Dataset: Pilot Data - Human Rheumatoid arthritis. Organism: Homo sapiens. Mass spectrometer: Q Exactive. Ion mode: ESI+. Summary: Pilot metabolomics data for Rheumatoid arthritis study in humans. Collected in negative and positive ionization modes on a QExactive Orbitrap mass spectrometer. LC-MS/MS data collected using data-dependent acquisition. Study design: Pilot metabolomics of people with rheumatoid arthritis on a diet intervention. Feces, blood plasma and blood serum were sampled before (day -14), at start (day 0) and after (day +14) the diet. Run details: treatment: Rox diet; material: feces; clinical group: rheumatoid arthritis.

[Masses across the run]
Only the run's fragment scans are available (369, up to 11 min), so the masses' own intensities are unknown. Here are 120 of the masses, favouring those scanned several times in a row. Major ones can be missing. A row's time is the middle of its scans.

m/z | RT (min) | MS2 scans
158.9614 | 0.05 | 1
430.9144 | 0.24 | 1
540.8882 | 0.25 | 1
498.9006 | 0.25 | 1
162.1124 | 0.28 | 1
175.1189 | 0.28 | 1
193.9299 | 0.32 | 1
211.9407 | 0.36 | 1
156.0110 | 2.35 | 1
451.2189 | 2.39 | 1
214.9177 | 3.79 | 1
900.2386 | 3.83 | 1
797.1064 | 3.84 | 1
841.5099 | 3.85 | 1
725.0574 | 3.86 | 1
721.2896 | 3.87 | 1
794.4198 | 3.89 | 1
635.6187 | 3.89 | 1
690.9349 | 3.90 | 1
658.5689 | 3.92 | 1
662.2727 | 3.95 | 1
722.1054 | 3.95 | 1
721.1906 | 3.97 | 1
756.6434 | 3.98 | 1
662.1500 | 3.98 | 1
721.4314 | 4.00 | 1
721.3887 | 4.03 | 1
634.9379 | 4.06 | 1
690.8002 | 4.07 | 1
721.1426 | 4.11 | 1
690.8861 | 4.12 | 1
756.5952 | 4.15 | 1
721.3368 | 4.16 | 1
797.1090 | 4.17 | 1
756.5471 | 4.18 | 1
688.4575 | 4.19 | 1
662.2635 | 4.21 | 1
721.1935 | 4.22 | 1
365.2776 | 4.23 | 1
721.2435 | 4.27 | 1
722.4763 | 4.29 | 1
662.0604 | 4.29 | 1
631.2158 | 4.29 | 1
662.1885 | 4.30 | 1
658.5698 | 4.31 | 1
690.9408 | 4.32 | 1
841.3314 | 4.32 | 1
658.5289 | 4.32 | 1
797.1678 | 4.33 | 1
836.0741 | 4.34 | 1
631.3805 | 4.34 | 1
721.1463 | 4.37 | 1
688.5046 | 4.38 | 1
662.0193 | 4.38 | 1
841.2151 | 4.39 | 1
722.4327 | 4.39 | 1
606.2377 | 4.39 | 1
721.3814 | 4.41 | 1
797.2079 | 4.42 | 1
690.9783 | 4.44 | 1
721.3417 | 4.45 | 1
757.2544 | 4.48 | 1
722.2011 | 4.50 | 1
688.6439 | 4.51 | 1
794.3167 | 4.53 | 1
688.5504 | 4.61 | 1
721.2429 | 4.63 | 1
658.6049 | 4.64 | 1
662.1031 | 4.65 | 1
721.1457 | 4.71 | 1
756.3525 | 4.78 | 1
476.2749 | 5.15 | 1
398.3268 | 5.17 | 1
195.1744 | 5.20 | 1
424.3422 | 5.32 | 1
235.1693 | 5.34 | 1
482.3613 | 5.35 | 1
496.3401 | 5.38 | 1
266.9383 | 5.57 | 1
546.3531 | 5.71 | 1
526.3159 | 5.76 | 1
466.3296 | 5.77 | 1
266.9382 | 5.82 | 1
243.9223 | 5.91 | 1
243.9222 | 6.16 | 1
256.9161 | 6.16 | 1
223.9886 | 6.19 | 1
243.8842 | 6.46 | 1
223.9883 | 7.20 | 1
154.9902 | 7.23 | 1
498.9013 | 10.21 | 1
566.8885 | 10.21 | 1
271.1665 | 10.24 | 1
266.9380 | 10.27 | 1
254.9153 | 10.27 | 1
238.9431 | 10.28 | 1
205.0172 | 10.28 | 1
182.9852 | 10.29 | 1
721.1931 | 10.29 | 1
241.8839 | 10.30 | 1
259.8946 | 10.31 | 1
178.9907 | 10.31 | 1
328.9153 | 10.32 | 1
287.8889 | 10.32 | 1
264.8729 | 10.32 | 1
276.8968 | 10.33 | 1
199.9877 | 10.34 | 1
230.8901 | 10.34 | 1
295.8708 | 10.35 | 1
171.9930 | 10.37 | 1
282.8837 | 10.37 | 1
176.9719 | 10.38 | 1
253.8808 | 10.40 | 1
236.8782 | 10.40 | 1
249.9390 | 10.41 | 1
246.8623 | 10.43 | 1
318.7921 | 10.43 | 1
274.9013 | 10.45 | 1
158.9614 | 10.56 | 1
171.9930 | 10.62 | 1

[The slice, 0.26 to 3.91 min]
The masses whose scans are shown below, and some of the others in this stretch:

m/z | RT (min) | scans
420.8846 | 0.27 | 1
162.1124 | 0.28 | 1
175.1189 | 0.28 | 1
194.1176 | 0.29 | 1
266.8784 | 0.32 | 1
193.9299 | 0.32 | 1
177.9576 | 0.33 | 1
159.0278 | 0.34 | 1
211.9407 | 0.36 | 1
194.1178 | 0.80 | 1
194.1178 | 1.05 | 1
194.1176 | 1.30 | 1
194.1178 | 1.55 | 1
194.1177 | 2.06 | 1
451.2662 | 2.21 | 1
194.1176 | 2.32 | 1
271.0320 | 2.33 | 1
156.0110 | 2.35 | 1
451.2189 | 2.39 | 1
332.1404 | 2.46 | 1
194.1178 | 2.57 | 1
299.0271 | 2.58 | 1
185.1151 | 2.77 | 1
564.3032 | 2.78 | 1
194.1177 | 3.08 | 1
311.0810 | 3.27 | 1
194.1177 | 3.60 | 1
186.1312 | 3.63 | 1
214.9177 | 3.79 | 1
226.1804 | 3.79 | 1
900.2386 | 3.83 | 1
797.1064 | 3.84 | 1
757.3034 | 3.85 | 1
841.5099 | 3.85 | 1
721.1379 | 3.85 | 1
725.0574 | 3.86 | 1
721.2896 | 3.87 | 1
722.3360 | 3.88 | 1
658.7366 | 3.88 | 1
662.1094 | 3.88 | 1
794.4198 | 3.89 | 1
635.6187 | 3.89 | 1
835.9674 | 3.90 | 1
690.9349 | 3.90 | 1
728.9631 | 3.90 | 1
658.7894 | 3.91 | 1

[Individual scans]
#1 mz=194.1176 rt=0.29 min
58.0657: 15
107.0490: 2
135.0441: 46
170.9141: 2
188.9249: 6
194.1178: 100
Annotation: Tentatively (4-carboxyphenyl)methyl-trimethylazanium, C[N+](C)(C)Cc1ccc(C(=O)O)cc1 (C11H16NO2, [M]+). (p = 0.57).
Structure candidates for C11H16NO2 [M]+, most likely first:
(4-carboxyphenyl)methyl-trimethylazanium, C[N+](C)(C)Cc1ccc(C(=O)O)cc1, p=57%
(3-carboxyphenyl)methyl-trimethylazanium, C[N+](C)(C)Cc1cccc(C(=O)O)c1, p=6%
none of these, p=37%
Peaks:
m/z 194.1178 C11H16NO2+ (precursor)
m/z 135.0441 C8H7O2+ (C3H9N lost)
m/z 107.0490 C7H7O+ (C4H9NO lost)
m/z 58.0657 C3H8N+ (C8H8O2 lost)

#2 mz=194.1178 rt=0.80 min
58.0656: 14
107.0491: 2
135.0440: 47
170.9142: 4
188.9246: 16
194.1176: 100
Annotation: [M]+ of C11H16NO2; a weak lead is (4-carboxyphenyl)methyl-trimethylazanium, C[N+](C)(C)Cc1ccc(C(=O)O)cc1 or something close to it. (p = 0.52). Likely class: Benzene and substituted derivatives.
Structure candidates for C11H16NO2 [M]+, most likely first:
(4-carboxyphenyl)methyl-trimethylazanium, C[N+](C)(C)Cc1ccc(C(=O)O)cc1, p=39%
(3-carboxyphenyl)methyl-trimethylazanium, C[N+](C)(C)Cc1cccc(C(=O)O)c1, p=3%
none of these, p=58%
Peaks:
m/z 194.1176 C11H16NO2+ (precursor)
m/z 135.0440 C8H7O2+ (C3H9N lost)
m/z 107.0491 C7H7O+ (C4H9NO lost)
m/z 58.0656 C3H8N+ (C8H8O2 lost)

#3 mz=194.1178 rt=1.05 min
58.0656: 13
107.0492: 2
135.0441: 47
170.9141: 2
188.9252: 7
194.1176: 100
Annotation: Tentatively (4-carboxyphenyl)methyl-trimethylazanium, C[N+](C)(C)Cc1ccc(C(=O)O)cc1 (C11H16NO2, [M]+). (p = 0.57).
Structure candidates for C11H16NO2 [M]+, most likely first:
(4-carboxyphenyl)methyl-trimethylazanium, C[N+](C)(C)Cc1ccc(C(=O)O)cc1, p=57%
(3-carboxyphenyl)methyl-trimethylazanium, C[N+](C)(C)Cc1cccc(C(=O)O)c1, p=6%
none of these, p=37%
Peaks:
m/z 194.1176 C11H16NO2+ (precursor)
m/z 135.0441 C8H7O2+ (C3H9N lost)
m/z 107.0492 C7H7O+ (C4H9NO lost)
m/z 58.0656 C3H8N+ (C8H8O2 lost)

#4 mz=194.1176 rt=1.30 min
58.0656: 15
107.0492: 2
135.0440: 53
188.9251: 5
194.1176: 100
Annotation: Tentatively (4-carboxyphenyl)methyl-trimethylazanium, C[N+](C)(C)Cc1ccc(C(=O)O)cc1 (C11H16NO2, [M]+). (p = 0.58).
Structure candidates for C11H16NO2 [M]+, most likely first:
(4-carboxyphenyl)methyl-trimethylazanium, C[N+](C)(C)Cc1ccc(C(=O)O)cc1, p=58%
(3-carboxyphenyl)methyl-trimethylazanium, C[N+](C)(C)Cc1cccc(C(=O)O)c1, p=6%
none of these, p=36%
Peaks:
m/z 194.1176 C11H16NO2+ (precursor)
m/z 135.0440 C8H7O2+ (C3H9N lost)
m/z 58.0656 C3H8N+ (C8H8O2 lost)

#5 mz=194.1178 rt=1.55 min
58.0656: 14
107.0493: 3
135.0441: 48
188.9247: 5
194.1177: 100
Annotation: Tentatively (4-carboxyphenyl)methyl-trimethylazanium, C[N+](C)(C)Cc1ccc(C(=O)O)cc1 (C11H16NO2, [M]+). (p = 0.58).
Structure candidates for C11H16NO2 [M]+, most likely first:
(4-carboxyphenyl)methyl-trimethylazanium, C[N+](C)(C)Cc1ccc(C(=O)O)cc1, p=58%
(3-carboxyphenyl)methyl-trimethylazanium, C[N+](C)(C)Cc1cccc(C(=O)O)c1, p=6%
none of these, p=36%
Peaks:
m/z 194.1177 C11H16NO2+ (precursor)
m/z 135.0441 C8H7O2+ (C3H9N lost)
m/z 107.0493 C7H7O+ (C4H9NO lost)
m/z 58.0656 C3H8N+ (C8H8O2 lost)

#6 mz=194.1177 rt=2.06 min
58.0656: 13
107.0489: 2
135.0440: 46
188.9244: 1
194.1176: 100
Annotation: Tentatively (4-carboxyphenyl)methyl-trimethylazanium, C[N+](C)(C)Cc1ccc(C(=O)O)cc1 (C11H16NO2, [M]+). (p = 0.58).
Structure candidates for C11H16NO2 [M]+, most likely first:
(4-carboxyphenyl)methyl-trimethylazanium, C[N+](C)(C)Cc1ccc(C(=O)O)cc1, p=58%
(3-carboxyphenyl)methyl-trimethylazanium, C[N+](C)(C)Cc1cccc(C(=O)O)c1, p=6%
none of these, p=36%
Peaks:
m/z 194.1176 C11H16NO2+ (precursor)
m/z 135.0440 C8H7O2+ (C3H9N lost)
m/z 58.0656 C3H8N+ (C8H8O2 lost)

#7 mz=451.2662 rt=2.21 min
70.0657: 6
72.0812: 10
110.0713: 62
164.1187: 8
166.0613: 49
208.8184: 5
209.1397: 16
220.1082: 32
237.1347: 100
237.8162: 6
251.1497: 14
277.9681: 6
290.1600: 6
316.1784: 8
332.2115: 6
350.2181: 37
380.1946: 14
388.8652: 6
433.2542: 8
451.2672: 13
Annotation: Ion formula probably C21H35N6O5+. (p = 0.80).
Peaks:
m/z 451.2672 C21H35N6O5+ (precursor)
m/z 350.2181 C17H28N5O3+ (C4H7NO2 lost)
m/z 251.1497 C12H19N4O2+
m/z 237.1347 C11H17N4O2+
m/z 220.1082 C11H14N3O2+
m/z 209.1397 C10H17N4O+
m/z 166.0613 C7H8N3O2+
m/z 164.1187 C9H14N3+
m/z 110.0713 C5H8N3+
m/z 72.0812 C4H10N+
m/z 70.0657 C4H8N+

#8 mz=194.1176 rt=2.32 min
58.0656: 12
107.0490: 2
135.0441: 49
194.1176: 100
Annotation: Tentatively (4-carboxyphenyl)methyl-trimethylazanium, C[N+](C)(C)Cc1ccc(C(=O)O)cc1 (C11H16NO2, [M]+). (p = 0.58).
Structure candidates for C11H16NO2 [M]+, most likely first:
(4-carboxyphenyl)methyl-trimethylazanium, C[N+](C)(C)Cc1ccc(C(=O)O)cc1, p=58%
(3-carboxyphenyl)methyl-trimethylazanium, C[N+](C)(C)Cc1cccc(C(=O)O)c1, p=6%
none of these, p=36%
Peaks:
m/z 194.1176 C11H16NO2+ (precursor)
m/z 135.0441 C8H7O2+ (C3H9N lost)
m/z 107.0490 C7H7O+ (C4H9NO lost)
m/z 58.0656 C3H8N+ (C8H8O2 lost)

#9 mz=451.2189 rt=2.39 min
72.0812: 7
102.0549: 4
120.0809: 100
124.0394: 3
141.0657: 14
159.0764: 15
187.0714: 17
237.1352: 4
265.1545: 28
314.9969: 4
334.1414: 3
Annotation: Small ions: 159.0764 C6H11N2O3+, 141.0657 C6H9N2O2+, 72.0812 C4H10N+. Formula candidates: C21H31N4O7+ 0.47.

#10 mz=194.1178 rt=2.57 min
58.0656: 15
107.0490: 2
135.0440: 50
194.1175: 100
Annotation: Tentatively (4-carboxyphenyl)methyl-trimethylazanium, C[N+](C)(C)Cc1ccc(C(=O)O)cc1 (C11H16NO2, [M]+). (p = 0.58).
Structure candidates for C11H16NO2 [M]+, most likely first:
(4-carboxyphenyl)methyl-trimethylazanium, C[N+](C)(C)Cc1ccc(C(=O)O)cc1, p=58%
(3-carboxyphenyl)methyl-trimethylazanium, C[N+](C)(C)Cc1cccc(C(=O)O)c1, p=6%
none of these, p=36%
Peaks:
m/z 194.1175 C11H16NO2+ (precursor)
m/z 135.0440 C8H7O2+ (C3H9N lost)
m/z 58.0656 C3H8N+ (C8H8O2 lost)

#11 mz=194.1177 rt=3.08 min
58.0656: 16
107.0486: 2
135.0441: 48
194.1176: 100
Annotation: Tentatively (4-carboxyphenyl)methyl-trimethylazanium, C[N+](C)(C)Cc1ccc(C(=O)O)cc1 (C11H16NO2, [M]+). (p = 0.57).
Structure candidates for C11H16NO2 [M]+, most likely first:
(4-carboxyphenyl)methyl-trimethylazanium, C[N+](C)(C)Cc1ccc(C(=O)O)cc1, p=57%
(3-carboxyphenyl)methyl-trimethylazanium, C[N+](C)(C)Cc1cccc(C(=O)O)c1, p=6%
none of these, p=37%
Peaks:
m/z 194.1176 C11H16NO2+ (precursor)
m/z 135.0441 C8H7O2+ (C3H9N lost)
m/z 58.0656 C3H8N+ (C8H8O2 lost)

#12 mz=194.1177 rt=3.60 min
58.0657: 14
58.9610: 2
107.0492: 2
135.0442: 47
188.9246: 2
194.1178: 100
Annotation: Tentatively (4-carboxyphenyl)methyl-trimethylazanium, C[N+](C)(C)Cc1ccc(C(=O)O)cc1 (C11H16NO2, [M]+). (p = 0.58).
Structure candidates for C11H16NO2 [M]+, most likely first:
(4-carboxyphenyl)methyl-trimethylazanium, C[N+](C)(C)Cc1ccc(C(=O)O)cc1, p=58%
(3-carboxyphenyl)methyl-trimethylazanium, C[N+](C)(C)Cc1cccc(C(=O)O)c1, p=6%
none of these, p=36%
Peaks:
m/z 194.1178 C11H16NO2+ (precursor)
m/z 135.0442 C8H7O2+ (C3H9N lost)
m/z 107.0492 C7H7O+ (C4H9NO lost)
m/z 58.0657 C3H8N+ (C8H8O2 lost)

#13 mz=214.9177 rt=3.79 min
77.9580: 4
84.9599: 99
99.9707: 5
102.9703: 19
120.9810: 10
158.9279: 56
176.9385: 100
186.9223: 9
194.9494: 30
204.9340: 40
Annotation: Reads as inorganic or metal-containing ion. (p = 0.80)

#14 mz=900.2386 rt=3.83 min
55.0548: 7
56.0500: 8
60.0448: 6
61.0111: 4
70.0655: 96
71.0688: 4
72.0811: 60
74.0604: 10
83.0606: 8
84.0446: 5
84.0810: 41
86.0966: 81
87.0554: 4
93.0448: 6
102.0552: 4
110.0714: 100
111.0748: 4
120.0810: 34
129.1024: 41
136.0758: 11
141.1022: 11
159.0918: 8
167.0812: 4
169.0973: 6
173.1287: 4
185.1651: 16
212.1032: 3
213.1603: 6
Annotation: Small ions: 169.0973 C8H13N2O2+, 159.0918 C10H11N2+, 141.1022 C7H13N2O+, 110.0714 C5H8N3+, 93.0448 C5H5N2+, 86.0966 C5H12N+, 84.0810 C5H10N+, 84.0446 C4H6NO+, 83.0606 C4H7N2+, 74.0604 C3H8NO+, 72.0811 C4H10N+, 70.0655 C4H8N+, 60.0448 C2H6NO+, 56.0500 C3H6N+, 55.0548 C4H7+. Commonly read as 110.0714 (histidine immonium), 86.0966 (leucine or isoleucine immonium), 84.0810 (lysine or pipecolate immonium), though other structures fit.

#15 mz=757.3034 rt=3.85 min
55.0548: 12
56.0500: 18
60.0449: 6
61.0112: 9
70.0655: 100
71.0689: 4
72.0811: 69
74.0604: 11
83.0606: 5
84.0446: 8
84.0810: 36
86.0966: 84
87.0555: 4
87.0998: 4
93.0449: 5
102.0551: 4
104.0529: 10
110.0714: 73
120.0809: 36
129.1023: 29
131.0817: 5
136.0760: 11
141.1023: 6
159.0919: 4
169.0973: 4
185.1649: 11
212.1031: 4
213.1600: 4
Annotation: Small ions: 141.1023 C7H13N2O+, 110.0714 C5H8N3+, 86.0966 C5H12N+, 84.0810 C5H10N+, 84.0446 C4H6NO+, 74.0604 C3H8NO+, 72.0811 C4H10N+, 70.0655 C4H8N+, 60.0449 C2H6NO+, 56.0500 C3H6N+, 55.0548 C4H7+. Commonly read as 110.0714 (histidine immonium), 86.0966 (leucine or isoleucine immonium), 84.0810 (lysine or pipecolate immonium), though other structures fit.

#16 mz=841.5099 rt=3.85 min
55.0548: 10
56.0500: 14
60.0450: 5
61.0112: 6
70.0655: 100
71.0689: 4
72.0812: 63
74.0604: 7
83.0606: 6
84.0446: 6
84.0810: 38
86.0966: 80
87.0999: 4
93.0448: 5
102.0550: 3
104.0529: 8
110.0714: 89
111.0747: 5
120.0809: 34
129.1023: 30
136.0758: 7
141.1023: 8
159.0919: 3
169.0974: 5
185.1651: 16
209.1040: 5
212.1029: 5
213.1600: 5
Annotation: Small ions: 169.0974 C8H13N2O2+, 141.1023 C7H13N2O+, 110.0714 C5H8N3+, 93.0448 C5H5N2+, 86.0966 C5H12N+, 84.0810 C5H10N+, 84.0446 C4H6NO+, 83.0606 C4H7N2+, 74.0604 C3H8NO+, 72.0812 C4H10N+, 70.0655 C4H8N+, 60.0450 C2H6NO+, 56.0500 C3H6N+, 55.0548 C4H7+. Commonly read as 110.0714 (histidine immonium), 86.0966 (leucine or isoleucine immonium), 84.0810 (lysine or pipecolate immonium), though other structures fit.

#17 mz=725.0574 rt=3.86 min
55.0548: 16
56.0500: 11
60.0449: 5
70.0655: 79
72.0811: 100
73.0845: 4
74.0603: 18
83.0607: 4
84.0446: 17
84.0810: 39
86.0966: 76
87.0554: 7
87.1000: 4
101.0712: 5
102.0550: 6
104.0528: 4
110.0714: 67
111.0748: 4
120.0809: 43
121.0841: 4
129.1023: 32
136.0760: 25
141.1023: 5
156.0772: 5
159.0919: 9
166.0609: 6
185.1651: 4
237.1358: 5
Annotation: Small ions: 159.0919 C10H11N2+, 156.0772 C6H10N3O2+, 110.0714 C5H8N3+, 102.0550 C4H8NO2+, 101.0712 C4H9N2O+, 87.0554 C3H7N2O+, 86.0966 C5H12N+, 84.0810 C5H10N+, 84.0446 C4H6NO+, 74.0603 C3H8NO+, 72.0811 C4H10N+, 70.0655 C4H8N+, 56.0500 C3H6N+, 55.0548 C4H7+. Commonly read as 110.0714 (histidine immonium), 86.0966 (leucine or isoleucine immonium), 84.0810 (lysine or pipecolate immonium), though other structures fit.

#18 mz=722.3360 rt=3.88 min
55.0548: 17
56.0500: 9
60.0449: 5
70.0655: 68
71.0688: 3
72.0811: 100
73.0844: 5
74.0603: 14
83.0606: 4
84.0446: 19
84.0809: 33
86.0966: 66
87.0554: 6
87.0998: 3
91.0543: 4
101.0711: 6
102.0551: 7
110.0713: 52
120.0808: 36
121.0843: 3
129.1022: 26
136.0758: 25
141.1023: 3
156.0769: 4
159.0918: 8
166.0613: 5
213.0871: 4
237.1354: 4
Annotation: Small ions: 159.0918 C10H11N2+, 110.0713 C5H8N3+, 102.0551 C4H8NO2+, 101.0711 C4H9N2O+, 87.0554 C3H7N2O+, 86.0966 C5H12N+, 84.0809 C5H10N+, 84.0446 C4H6NO+, 74.0603 C3H8NO+, 72.0811 C4H10N+, 70.0655 C4H8N+, 56.0500 C3H6N+, 55.0548 C4H7+. Commonly read as 110.0713 (histidine immonium), 86.0966 (leucine or isoleucine immonium), 84.0809 (lysine or pipecolate immonium), though other structures fit.

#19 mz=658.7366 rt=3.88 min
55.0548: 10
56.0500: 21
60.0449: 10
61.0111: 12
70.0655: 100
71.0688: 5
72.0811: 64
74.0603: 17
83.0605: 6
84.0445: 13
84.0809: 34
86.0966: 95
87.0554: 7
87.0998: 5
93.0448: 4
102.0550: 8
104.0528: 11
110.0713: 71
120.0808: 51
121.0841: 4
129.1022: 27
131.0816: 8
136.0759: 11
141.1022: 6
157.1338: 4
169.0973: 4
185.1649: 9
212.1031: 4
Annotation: Small ions: 141.1022 C7H13N2O+, 131.0816 C5H11N2O2+, 110.0713 C5H8N3+, 102.0550 C4H8NO2+, 87.0554 C3H7N2O+, 86.0966 C5H12N+, 84.0809 C5H10N+, 84.0445 C4H6NO+, 83.0605 C4H7N2+, 74.0603 C3H8NO+, 72.0811 C4H10N+, 70.0655 C4H8N+, 60.0449 C2H6NO+, 56.0500 C3H6N+, 55.0548 C4H7+. Commonly read as 110.0713 (histidine immonium), 86.0966 (leucine or isoleucine immonium), 84.0809 (lysine or pipecolate immonium), though other structures fit.

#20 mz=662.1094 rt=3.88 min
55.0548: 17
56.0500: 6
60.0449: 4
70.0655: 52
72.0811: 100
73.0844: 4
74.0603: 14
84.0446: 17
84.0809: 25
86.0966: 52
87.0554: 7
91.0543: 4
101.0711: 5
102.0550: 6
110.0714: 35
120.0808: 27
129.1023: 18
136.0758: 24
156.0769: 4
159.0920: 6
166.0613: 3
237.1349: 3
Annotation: Small ions: 159.0920 C10H11N2+, 110.0714 C5H8N3+, 102.0550 C4H8NO2+, 101.0711 C4H9N2O+, 87.0554 C3H7N2O+, 86.0966 C5H12N+, 84.0809 C5H10N+, 84.0446 C4H6NO+, 74.0603 C3H8NO+, 72.0811 C4H10N+, 70.0655 C4H8N+, 56.0500 C3H6N+, 55.0548 C4H7+. Commonly read as 110.0714 (histidine immonium), 86.0966 (leucine or isoleucine immonium), 84.0809 (lysine or pipecolate immonium), though other structures fit.

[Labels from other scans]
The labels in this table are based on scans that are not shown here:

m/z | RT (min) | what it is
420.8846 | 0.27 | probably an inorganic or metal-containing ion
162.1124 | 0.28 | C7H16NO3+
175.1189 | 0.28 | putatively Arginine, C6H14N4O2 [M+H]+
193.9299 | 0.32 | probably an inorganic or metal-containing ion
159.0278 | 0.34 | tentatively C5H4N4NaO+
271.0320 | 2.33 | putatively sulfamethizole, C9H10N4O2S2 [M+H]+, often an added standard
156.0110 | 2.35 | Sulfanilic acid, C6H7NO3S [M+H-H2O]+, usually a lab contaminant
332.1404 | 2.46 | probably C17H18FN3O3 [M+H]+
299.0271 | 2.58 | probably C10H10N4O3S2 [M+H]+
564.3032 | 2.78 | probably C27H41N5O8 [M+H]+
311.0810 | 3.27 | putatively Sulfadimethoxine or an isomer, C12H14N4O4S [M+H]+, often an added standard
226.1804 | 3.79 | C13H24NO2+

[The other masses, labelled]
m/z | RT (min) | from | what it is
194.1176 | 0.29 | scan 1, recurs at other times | tentatively (4-carboxyphenyl)methyl-trimethylazanium, C11H16NO2 [M]+, usually a lab contaminant (perhaps background, or a peak's tail)
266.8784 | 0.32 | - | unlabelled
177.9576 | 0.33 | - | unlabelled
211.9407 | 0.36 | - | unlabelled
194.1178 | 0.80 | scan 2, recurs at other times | tentatively (4-carboxyphenyl)methyl-trimethylazanium or an isomer, C11H16NO2 [M]+, usually a lab contaminant (perhaps background, or a peak's tail)
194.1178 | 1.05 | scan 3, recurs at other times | tentatively (4-carboxyphenyl)methyl-trimethylazanium, C11H16NO2 [M]+, usually a lab contaminant (perhaps background, or a peak's tail)
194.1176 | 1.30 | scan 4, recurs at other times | tentatively (4-carboxyphenyl)methyl-trimethylazanium, C11H16NO2 [M]+, usually a lab contaminant (perhaps background, or a peak's tail)
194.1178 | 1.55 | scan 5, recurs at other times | tentatively (4-carboxyphenyl)methyl-trimethylazanium, C11H16NO2 [M]+, usually a lab contaminant (perhaps background, or a peak's tail)
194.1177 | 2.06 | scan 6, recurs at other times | tentatively (4-carboxyphenyl)methyl-trimethylazanium, C11H16NO2 [M]+, usually a lab contaminant (perhaps background, or a peak's tail)
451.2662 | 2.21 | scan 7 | tentatively C21H35N6O5+
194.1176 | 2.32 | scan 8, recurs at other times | tentatively (4-carboxyphenyl)methyl-trimethylazanium, C11H16NO2 [M]+, usually a lab contaminant (perhaps background, or a peak's tail)
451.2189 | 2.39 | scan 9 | unlabelled
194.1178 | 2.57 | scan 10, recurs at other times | tentatively (4-carboxyphenyl)methyl-trimethylazanium, C11H16NO2 [M]+, usually a lab contaminant (perhaps background, or a peak's tail)
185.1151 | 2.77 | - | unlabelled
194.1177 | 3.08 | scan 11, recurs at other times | tentatively (4-carboxyphenyl)methyl-trimethylazanium, C11H16NO2 [M]+, usually a lab contaminant (perhaps background, or a peak's tail)
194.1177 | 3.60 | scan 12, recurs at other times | tentatively (4-carboxyphenyl)methyl-trimethylazanium, C11H16NO2 [M]+, usually a lab contaminant (perhaps background, or a peak's tail)
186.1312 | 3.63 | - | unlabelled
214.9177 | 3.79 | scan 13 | probably an inorganic or metal-containing ion
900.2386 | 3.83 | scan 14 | unlabelled
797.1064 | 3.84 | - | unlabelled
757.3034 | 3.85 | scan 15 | unlabelled
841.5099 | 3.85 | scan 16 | unlabelled
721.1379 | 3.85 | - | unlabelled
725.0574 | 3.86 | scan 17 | unlabelled
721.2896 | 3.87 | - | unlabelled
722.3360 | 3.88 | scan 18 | unlabelled
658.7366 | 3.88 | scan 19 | unlabelled
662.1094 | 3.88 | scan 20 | unlabelled
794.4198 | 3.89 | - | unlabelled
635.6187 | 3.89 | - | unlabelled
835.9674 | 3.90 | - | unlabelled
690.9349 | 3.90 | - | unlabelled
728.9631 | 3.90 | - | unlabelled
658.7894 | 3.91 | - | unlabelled